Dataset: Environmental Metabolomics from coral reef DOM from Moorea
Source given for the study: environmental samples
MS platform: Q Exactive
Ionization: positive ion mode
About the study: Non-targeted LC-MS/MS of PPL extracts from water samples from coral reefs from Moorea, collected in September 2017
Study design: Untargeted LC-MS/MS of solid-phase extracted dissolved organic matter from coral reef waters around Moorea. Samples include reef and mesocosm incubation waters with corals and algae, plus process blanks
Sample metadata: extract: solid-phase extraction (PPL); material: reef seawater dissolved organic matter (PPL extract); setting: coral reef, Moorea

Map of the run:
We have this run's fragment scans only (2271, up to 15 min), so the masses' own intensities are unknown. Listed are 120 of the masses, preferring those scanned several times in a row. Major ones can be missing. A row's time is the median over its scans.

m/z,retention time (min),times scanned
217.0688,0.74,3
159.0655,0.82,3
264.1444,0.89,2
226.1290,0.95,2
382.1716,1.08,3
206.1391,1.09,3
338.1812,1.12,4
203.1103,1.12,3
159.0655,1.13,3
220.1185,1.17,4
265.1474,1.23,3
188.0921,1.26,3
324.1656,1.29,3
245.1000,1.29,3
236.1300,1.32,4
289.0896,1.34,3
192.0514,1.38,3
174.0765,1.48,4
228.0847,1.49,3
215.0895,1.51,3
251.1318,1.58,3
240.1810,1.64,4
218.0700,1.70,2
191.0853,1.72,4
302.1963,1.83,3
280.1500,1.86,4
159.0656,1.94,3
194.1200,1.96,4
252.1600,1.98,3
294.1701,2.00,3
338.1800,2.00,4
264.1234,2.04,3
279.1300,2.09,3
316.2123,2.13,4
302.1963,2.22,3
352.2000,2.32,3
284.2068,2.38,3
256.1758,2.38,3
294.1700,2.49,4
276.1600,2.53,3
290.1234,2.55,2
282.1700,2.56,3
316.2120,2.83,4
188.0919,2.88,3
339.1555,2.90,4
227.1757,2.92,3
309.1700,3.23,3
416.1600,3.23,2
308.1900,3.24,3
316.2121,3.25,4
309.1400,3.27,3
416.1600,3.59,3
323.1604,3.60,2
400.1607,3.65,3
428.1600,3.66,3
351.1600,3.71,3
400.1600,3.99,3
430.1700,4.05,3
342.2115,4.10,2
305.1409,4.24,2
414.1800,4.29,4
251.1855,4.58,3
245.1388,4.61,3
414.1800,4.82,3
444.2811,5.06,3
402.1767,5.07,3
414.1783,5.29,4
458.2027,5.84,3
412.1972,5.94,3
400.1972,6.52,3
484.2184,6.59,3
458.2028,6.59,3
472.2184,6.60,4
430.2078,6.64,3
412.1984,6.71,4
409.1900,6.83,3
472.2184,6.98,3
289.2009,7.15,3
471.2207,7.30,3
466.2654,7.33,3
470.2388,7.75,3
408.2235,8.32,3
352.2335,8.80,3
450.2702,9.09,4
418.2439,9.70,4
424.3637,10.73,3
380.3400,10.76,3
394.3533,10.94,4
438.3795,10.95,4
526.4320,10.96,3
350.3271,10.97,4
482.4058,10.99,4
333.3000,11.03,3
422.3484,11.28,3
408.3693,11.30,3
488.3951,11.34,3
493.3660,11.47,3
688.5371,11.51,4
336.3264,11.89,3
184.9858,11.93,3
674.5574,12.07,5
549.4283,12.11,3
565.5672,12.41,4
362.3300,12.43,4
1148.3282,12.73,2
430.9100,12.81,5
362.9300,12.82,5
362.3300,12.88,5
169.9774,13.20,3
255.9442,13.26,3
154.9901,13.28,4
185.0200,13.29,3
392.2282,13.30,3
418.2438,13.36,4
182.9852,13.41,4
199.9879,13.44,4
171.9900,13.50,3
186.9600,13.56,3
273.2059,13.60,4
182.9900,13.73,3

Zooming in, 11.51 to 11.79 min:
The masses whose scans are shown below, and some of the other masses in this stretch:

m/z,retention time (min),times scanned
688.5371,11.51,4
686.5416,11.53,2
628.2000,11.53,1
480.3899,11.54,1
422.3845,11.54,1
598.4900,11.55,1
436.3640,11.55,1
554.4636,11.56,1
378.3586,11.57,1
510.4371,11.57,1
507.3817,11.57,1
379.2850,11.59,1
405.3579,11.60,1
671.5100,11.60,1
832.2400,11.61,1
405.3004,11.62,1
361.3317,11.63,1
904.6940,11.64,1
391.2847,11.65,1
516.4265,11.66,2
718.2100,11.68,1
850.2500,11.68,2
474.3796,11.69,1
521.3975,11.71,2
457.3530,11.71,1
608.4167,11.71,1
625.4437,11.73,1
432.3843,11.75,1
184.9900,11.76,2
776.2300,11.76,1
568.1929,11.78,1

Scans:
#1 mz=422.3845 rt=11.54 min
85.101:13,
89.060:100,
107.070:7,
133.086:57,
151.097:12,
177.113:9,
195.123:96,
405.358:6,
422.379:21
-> [M+NH4]+ of C23H48O5; a weak lead is 2-[2-[2-(2-pentadecoxyethoxy)ethoxy]ethoxy]ethanol, CCCCCCCCCCCCCCCOCCOCCOCCOCCO or something close to it.
Assigned peaks: m/z 405.358 C23H49O5+ (loss of NH3); m/z 195.123 C8H19O5+; m/z 151.097 C6H15O4+; m/z 107.070 C4H11O3+; m/z 85.101 C6H13+

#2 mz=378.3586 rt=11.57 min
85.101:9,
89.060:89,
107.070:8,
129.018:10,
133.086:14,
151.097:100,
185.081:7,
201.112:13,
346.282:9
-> [M+NH4]+ of C21H44O4; a weak lead is 2-[2-(2-pentadecoxyethoxy)ethoxy]ethanol, CCCCCCCCCCCCCCCOCCOCCOCCO or something close to it. Class: Organooxygen compounds.
Assigned peaks: m/z 151.097 C6H15O4+; m/z 107.070 C4H11O3+; m/z 85.101 C6H13+

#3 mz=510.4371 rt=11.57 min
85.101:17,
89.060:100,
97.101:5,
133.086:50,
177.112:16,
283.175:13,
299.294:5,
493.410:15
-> [M+NH4]+ of C27H56O7; a weak lead is CCCCCCCCCCCCCCCOCCOCCOCCOCCOCCOCCO or something close to it. Class: Organooxygen compounds.
Assigned peaks: m/z 493.410 C27H57O7+ (loss of NH3); m/z 283.175 C12H27O7+; m/z 97.101 C7H13+; m/z 85.101 C6H13+

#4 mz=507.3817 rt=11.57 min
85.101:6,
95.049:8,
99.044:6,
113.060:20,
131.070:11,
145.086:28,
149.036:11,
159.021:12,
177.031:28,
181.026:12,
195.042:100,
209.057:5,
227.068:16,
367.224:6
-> Tentative formulas, best first: C27H56O6P+ 0.58. If right, neutral C27H55O6P, [M+H]+. Assuming C27H56O6P+: assigned ions: 367.224 C17H36O6P+, 227.068 C7H16O6P+, 209.057 C7H14O5P+, 195.042 C6H12O5P+, 181.026 C5H10O5P+, 177.031 C6H10O4P+, 159.021 C6H8O3P+, 149.036 C5H10O3P+, 145.086 C7H13O3+, 131.070 C6H11O3+, 113.060 C6H9O2+, 99.044 C5H7O2+, 95.049 C6H7O+, 85.101 C6H13+.

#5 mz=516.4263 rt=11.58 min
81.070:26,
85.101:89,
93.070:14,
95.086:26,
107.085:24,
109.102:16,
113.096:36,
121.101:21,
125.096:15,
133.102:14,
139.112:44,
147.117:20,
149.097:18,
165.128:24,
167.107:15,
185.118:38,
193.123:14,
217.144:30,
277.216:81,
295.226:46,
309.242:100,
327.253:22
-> Tentative composition C29H58NO6+. This ion alone may not settle the call.
Assigned peaks: m/z 327.253 C19H35O4+ (loss of C10H23NO2); m/z 277.216 C18H29O2+; m/z 217.144 C11H21O4+; m/z 193.123 C12H17O2+; m/z 185.118 C10H17O3+; m/z 167.107 C10H15O2+; m/z 165.128 C11H17O+; m/z 149.097 C10H13O+; m/z 147.117 C11H15+; m/z 139.112 C9H15O+; m/z 133.102 C10H13+; m/z 125.096 C8H13O+; m/z 121.101 C9H13+; m/z 113.096 C7H13O+; m/z 109.102 C8H13+; m/z 107.085 C8H11+; m/z 95.086 C7H11+; m/z 93.070 C7H9+; m/z 85.101 C6H13+; m/z 81.070 C6H9+

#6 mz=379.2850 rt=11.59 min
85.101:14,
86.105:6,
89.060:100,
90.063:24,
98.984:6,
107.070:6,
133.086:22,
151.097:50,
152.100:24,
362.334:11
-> Likely formula C23H38O4 ([M+H]+, ion C23H39O4+). This scan alone may not settle the call.
Assigned peaks: m/z 151.097 C6H15O4+; m/z 107.070 C4H11O3+; m/z 85.101 C6H13+

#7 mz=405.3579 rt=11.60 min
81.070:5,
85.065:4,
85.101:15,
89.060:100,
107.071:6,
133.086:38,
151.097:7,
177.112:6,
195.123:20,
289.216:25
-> Comes out with scan 1, and the two masses fit one molecule, C23H48O5, as [M+NH4]+ there and [M+H]+ here. That would make the ion C23H49O5+.
Structure candidates for C23H48O5 [M+H]+, most likely first: 2-[2-[2-(2-pentadecoxyethoxy)ethoxy]ethoxy]ethanol, CCCCCCCCCCCCCCCOCCOCCOCCOCCO (44%); CC(C)CCCC(C)CCCC(C)CCOCCOCCOCCOCCO (6%); none of these (50%)
Assigned peaks: m/z 195.123 C8H19O5+; m/z 151.097 C6H15O4+; m/z 107.071 C4H11O3+; m/z 85.101 C6H13+; m/z 85.065 C5H9O+; m/z 81.070 C6H9+

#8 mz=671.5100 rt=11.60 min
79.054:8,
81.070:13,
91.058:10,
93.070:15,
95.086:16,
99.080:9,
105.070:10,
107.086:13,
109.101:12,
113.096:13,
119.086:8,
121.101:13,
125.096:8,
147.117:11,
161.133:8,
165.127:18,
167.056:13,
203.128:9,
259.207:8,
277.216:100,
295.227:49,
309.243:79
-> Tentative formulas, best first: C38H71O9+ 0.83. If right, neutral C38H70O9, [M+H]+. Assuming C38H71O9+: fragments: 309.243 C19H33O3+, 295.227 C18H31O3+, 277.216 C18H29O2+, 259.207 C18H27O+, 203.128 C10H19O4+, 167.056 C5H11O6+, 165.127 C11H17O+, 161.133 C12H17+, 147.117 C11H15+, 125.096 C8H13O+, 121.101 C9H13+, 119.086 C9H11+, 113.096 C7H13O+, 109.101 C8H13+, 107.086 C8H11+, 105.070 C8H9+, 99.080 C6H11O+, 95.086 C7H11+, 93.070 C7H9+, 81.070 C6H9+, 79.054 C6H7+.

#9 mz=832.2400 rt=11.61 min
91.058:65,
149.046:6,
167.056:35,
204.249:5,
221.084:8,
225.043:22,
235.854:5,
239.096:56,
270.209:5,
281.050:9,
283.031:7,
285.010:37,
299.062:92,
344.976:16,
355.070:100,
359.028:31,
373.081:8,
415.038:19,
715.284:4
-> Reads as siloxane background ion.

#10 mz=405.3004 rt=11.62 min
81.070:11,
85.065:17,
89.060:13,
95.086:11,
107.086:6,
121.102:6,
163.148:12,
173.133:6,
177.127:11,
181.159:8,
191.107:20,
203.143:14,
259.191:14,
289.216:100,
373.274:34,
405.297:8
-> Composition C25H41O4+; not identified further.
Assigned peaks: m/z 405.297 precursor; m/z 373.274 C24H37O3+ (loss of CH4O); m/z 289.216 C19H29O2+ (loss of C6H12O2); m/z 259.191 C14H27O4+ (loss of C11H14); m/z 203.143 C14H19O+; m/z 191.107 C12H15O2+; m/z 181.159 C12H21O+; m/z 177.127 C12H17O+; m/z 173.133 C13H17+; m/z 163.148 C12H19+; m/z 121.102 C9H13+; m/z 107.086 C8H11+; m/z 95.086 C7H11+; m/z 85.065 C5H9O+; m/z 81.070 C6H9+

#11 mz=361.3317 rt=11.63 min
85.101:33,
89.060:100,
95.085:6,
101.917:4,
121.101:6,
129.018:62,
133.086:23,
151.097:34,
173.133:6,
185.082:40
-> Appears at about the same time as scan 2, and the two masses fit one molecule, C21H44O4, as [M+NH4]+ there and [M+H]+ here. So this ion is probably C21H45O4+.
Structure candidates for C21H44O4 [M+H]+, most likely first: 2-[2-(2-pentadecoxyethoxy)ethoxy]ethanol, CCCCCCCCCCCCCCCOCCOCCOCCO (43%); none of these (57%)
Assigned peaks: m/z 151.097 C6H15O4+; m/z 121.101 C9H13+; m/z 95.085 C7H11+; m/z 85.101 C6H13+

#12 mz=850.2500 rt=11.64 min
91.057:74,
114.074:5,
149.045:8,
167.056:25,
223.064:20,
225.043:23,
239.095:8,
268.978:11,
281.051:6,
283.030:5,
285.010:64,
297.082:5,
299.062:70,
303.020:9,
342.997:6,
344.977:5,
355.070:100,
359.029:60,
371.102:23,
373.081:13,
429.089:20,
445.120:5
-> Reads as siloxane background ion.

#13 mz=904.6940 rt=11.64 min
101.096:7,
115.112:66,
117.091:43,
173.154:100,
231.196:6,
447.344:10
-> Tentative composition C46H98NO15+.
Structure candidates for C46H94O15 [M+NH4]+, most likely first: CCCCOCC(C)OCC(C)OCC(C)OCC(C)OCC(C)OCC(C)OCC(C)OCC(C)OCC(C)OCC(C)OCC(C)OCC(C)OCC(C)OCC(C)O (43%); CCCCOC(C)COC(C)COC(C)COC(C)COC(C)COC(C)COC(C)COC(C)COC(C)COC(C)COC(C)COC(C)COC(C)COC(C)CO (9%); none of these (48%)
Assigned peaks: m/z 231.196 C13H27O3+; m/z 173.154 C10H21O2+; m/z 117.091 C6H13O2+; m/z 115.112 C7H15O+; m/z 101.096 C6H13O+

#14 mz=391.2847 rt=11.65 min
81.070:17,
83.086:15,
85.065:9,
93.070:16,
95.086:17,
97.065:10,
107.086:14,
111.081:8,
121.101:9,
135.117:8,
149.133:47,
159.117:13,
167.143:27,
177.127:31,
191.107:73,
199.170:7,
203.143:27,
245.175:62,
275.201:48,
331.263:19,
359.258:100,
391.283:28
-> Tentative composition C24H39O4+.
Assigned peaks: m/z 391.283 precursor; m/z 359.258 C23H35O3+ (loss of CH4O); m/z 331.263 C22H35O2+ (loss of C2H4O2); m/z 275.201 C18H27O2+ (loss of C6H12O2); m/z 245.175 C13H25O4+ (loss of C11H14); m/z 203.143 C14H19O+ (loss of C10H20O3); m/z 199.170 C12H23O2+ (loss of C12H16O2); m/z 191.107 C12H15O2+; m/z 177.127 C12H17O+; m/z 167.143 C11H19O+; m/z 159.117 C12H15+; m/z 149.133 C11H17+; m/z 135.117 C10H15+; m/z 121.101 C9H13+; m/z 111.081 C7H11O+; m/z 107.086 C8H11+; m/z 97.065 C6H9O+; m/z 95.086 C7H11+; m/z 93.070 C7H9+; m/z 85.065 C5H9O+; m/z 83.086 C6H11+; m/z 81.070 C6H9+

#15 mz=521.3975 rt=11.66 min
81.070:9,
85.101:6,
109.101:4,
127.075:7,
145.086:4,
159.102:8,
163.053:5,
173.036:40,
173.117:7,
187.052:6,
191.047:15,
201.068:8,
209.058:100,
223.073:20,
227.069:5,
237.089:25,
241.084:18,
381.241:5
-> By mass alone: 173.117 C9H17O3+, 159.102 C8H15O3+, 127.075 C7H11O2+, 85.101 C6H13+, 81.070 C6H9+. Tentative formulas, best first: C28H58O6P+ 0.48.

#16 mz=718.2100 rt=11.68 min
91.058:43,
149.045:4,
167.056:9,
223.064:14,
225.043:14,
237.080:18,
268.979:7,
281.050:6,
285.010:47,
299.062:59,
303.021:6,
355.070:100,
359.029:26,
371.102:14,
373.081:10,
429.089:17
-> Reads as siloxane background ion.

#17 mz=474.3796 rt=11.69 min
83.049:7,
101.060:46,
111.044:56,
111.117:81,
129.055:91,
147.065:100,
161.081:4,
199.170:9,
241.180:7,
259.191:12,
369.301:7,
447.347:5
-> Tentative composition C26H52NO6+.
Assigned peaks: m/z 369.301 C22H41O4+ (loss of C4H11NO2); m/z 259.191 C14H27O4+; m/z 241.180 C14H25O3+; m/z 199.170 C12H23O2+; m/z 161.081 C7H13O4+; m/z 147.065 C6H11O4+; m/z 129.055 C6H9O3+; m/z 111.117 C8H15+; m/z 111.044 C6H7O2+; m/z 101.060 C5H9O2+; m/z 83.049 C5H7O+

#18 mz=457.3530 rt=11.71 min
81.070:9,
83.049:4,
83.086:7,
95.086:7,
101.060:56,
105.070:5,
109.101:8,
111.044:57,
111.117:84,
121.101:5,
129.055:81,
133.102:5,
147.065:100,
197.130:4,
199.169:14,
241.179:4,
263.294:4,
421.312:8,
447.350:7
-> Likely formula C26H48O6 ([M+H]+, ion C26H49O6+).
Assigned peaks: m/z 241.179 C14H25O3+; m/z 199.169 C12H23O2+; m/z 147.065 C6H11O4+; m/z 133.102 C10H13+; m/z 129.055 C6H9O3+; m/z 121.101 C9H13+; m/z 111.117 C8H15+; m/z 111.044 C6H7O2+; m/z 109.101 C8H13+; m/z 105.070 C8H9+; m/z 101.060 C5H9O2+; m/z 95.086 C7H11+; m/z 83.086 C6H11+; m/z 83.049 C5H7O+; m/z 81.070 C6H9+

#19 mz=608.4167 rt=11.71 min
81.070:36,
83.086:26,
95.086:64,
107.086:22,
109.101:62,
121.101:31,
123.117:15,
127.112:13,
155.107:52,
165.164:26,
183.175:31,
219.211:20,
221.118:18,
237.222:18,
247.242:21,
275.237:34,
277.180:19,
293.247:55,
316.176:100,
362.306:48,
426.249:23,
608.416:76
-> Composition C34H58NO8+; not identified further.
Assigned peaks: m/z 608.416 precursor; m/z 426.249 C22H36NO7+ (loss of C12H22O); m/z 362.306 C23H40NO2+; m/z 316.176 C15H26NO6+; m/z 293.247 C19H33O2+; m/z 277.180 C17H25O3+; m/z 275.237 C19H31O+; m/z 247.242 C18H31+; m/z 237.222 C16H29O+; m/z 221.118 C13H17O3+; m/z 219.211 C16H27+; m/z 183.175 C12H23O+; m/z 165.164 C12H21+; m/z 155.107 C9H15O2+; m/z 127.112 C8H15O+; m/z 123.117 C9H15+; m/z 121.101 C9H13+; m/z 109.101 C8H13+; m/z 107.086 C8H11+; m/z 95.086 C7H11+; m/z 83.086 C6H11+; m/z 81.070 C6H9+

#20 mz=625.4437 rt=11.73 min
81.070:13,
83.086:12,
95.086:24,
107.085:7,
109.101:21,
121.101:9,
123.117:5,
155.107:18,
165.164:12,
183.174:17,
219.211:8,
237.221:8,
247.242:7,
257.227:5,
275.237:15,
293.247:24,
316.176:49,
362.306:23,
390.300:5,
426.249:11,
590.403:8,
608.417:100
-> Likely formula C34H57NO8 ([M+NH4]+, ion C34H61N2O8+).
Assigned peaks: m/z 608.417 C34H58NO8+ (loss of NH3); m/z 426.249 C22H36NO7+ (loss of C12H25NO); m/z 390.300 C24H40NO3+; m/z 362.306 C23H40NO2+; m/z 316.176 C15H26NO6+; m/z 293.247 C19H33O2+; m/z 275.237 C19H31O+; m/z 257.227 C19H29+; m/z 247.242 C18H31+; m/z 237.221 C16H29O+; m/z 219.211 C16H27+; m/z 183.174 C12H23O+; m/z 165.164 C12H21+; m/z 155.107 C9H15O2+; m/z 123.117 C9H15+; m/z 121.101 C9H13+; m/z 109.101 C8H13+; m/z 107.085 C8H11+; m/z 95.086 C7H11+; m/z 83.086 C6H11+; m/z 81.070 C6H9+

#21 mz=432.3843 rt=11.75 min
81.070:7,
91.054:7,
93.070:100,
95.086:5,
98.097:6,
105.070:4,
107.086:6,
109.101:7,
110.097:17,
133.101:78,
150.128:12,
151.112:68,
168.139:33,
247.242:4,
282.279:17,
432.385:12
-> Likely formula C28H49NO2 ([M+H]+, ion C28H50NO2+).
Assigned peaks: m/z 432.385 precursor; m/z 282.279 C18H36NO+ (loss of C10H14O); m/z 247.242 C18H31+ (loss of C10H19NO2); m/z 168.139 C10H18NO+; m/z 151.112 C10H15O+; m/z 150.128 C10H16N+; m/z 133.101 C10H13+; m/z 110.097 C7H12N+; m/z 109.101 C8H13+; m/z 107.086 C8H11+; m/z 105.070 C8H9+; m/z 98.097 C6H12N+; m/z 95.086 C7H11+; m/z 93.070 C7H9+; m/z 91.054 C7H7+; m/z 81.070 C6H9+

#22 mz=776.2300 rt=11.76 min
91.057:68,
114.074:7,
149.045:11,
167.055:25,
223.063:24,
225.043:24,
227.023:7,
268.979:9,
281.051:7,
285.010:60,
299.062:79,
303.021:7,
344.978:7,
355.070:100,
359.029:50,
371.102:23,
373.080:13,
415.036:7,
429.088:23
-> Reads as siloxane background ion.

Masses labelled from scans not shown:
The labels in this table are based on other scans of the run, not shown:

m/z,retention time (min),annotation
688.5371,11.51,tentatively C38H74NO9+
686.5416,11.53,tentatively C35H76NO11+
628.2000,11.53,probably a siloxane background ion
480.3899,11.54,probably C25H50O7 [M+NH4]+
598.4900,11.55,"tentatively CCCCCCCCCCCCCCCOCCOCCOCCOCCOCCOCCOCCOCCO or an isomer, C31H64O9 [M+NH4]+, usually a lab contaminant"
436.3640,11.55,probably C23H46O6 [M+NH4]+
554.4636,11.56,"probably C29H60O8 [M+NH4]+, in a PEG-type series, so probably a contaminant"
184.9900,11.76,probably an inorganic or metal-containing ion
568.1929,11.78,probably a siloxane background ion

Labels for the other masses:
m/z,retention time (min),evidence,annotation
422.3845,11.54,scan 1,"tentatively 2-[2-[2-(2-pentadecoxyethoxy)ethoxy]ethoxy]ethanol or an isomer, C23H48O5 [M+NH4]+, usually a lab contaminant"
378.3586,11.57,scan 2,"tentatively 2-[2-(2-pentadecoxyethoxy)ethoxy]ethanol or an isomer, C21H44O4 [M+NH4]+, usually a lab contaminant"
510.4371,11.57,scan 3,"tentatively CCCCCCCCCCCCCCCOCCOCCOCCOCCOCCOCCO or an isomer, C27H56O7 [M+NH4]+, usually a lab contaminant"
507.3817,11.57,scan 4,not assigned
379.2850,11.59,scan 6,probably C23H38O4 [M+H]+
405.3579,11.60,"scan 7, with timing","probably [M+H]+ of the molecule that gives 422.3845 (C23H48O5), usually a lab contaminant"
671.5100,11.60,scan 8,not assigned
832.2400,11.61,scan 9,probably a siloxane background ion
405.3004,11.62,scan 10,C25H41O4+
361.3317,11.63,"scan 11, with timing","probably [M+H]+ of the molecule that gives 378.3586 (tentatively 2-[2-(2-pentadecoxyethoxy)ethoxy]ethanol or an isomer), usually a lab contaminant"
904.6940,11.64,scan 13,tentatively C46H98NO15+
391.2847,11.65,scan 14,tentatively C24H39O4+
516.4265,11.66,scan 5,tentatively C29H58NO6+
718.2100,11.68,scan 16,probably a siloxane background ion
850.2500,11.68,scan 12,probably a siloxane background ion
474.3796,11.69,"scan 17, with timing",probably [M+NH4]+ of the molecule that gives 457.3530 (C26H48O6)
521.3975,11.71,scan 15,not assigned
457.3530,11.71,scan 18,probably C26H48O6 [M+H]+
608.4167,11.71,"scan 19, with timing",probably [M+H]+ of the molecule that gives 625.4437 (C34H57NO8)
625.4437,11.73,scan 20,probably C34H57NO8 [M+NH4]+
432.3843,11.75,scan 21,probably C28H49NO2 [M+H]+
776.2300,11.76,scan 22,probably a siloxane background ion

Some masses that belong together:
- At 11.54 min, 2 masses probably come from one molecule, tentatively 2-[2-[2-(2-pentadecoxyethoxy)ethoxy]ethoxy]ethanol or an isomer (C23H48O5), usually a lab contaminant: 422.3845 [M+NH4]+ and 405.3579 [M+H]+.
- At 11.57 min, 2 masses probably come from one molecule, tentatively 2-[2-(2-pentadecoxyethoxy)ethoxy]ethanol or an isomer (C21H44O4), usually a lab contaminant: 378.3586 [M+NH4]+ and 361.3317 [M+H]+.
- At 11.71 min, 2 masses probably come from one molecule, C26H48O6: 457.3530 [M+H]+ and 474.3796 [M+NH4]+.
- At 11.73 min, 2 masses probably come from one molecule, C34H57NO8: 625.4437 [M+NH4]+ and 608.4167 [M+H]+.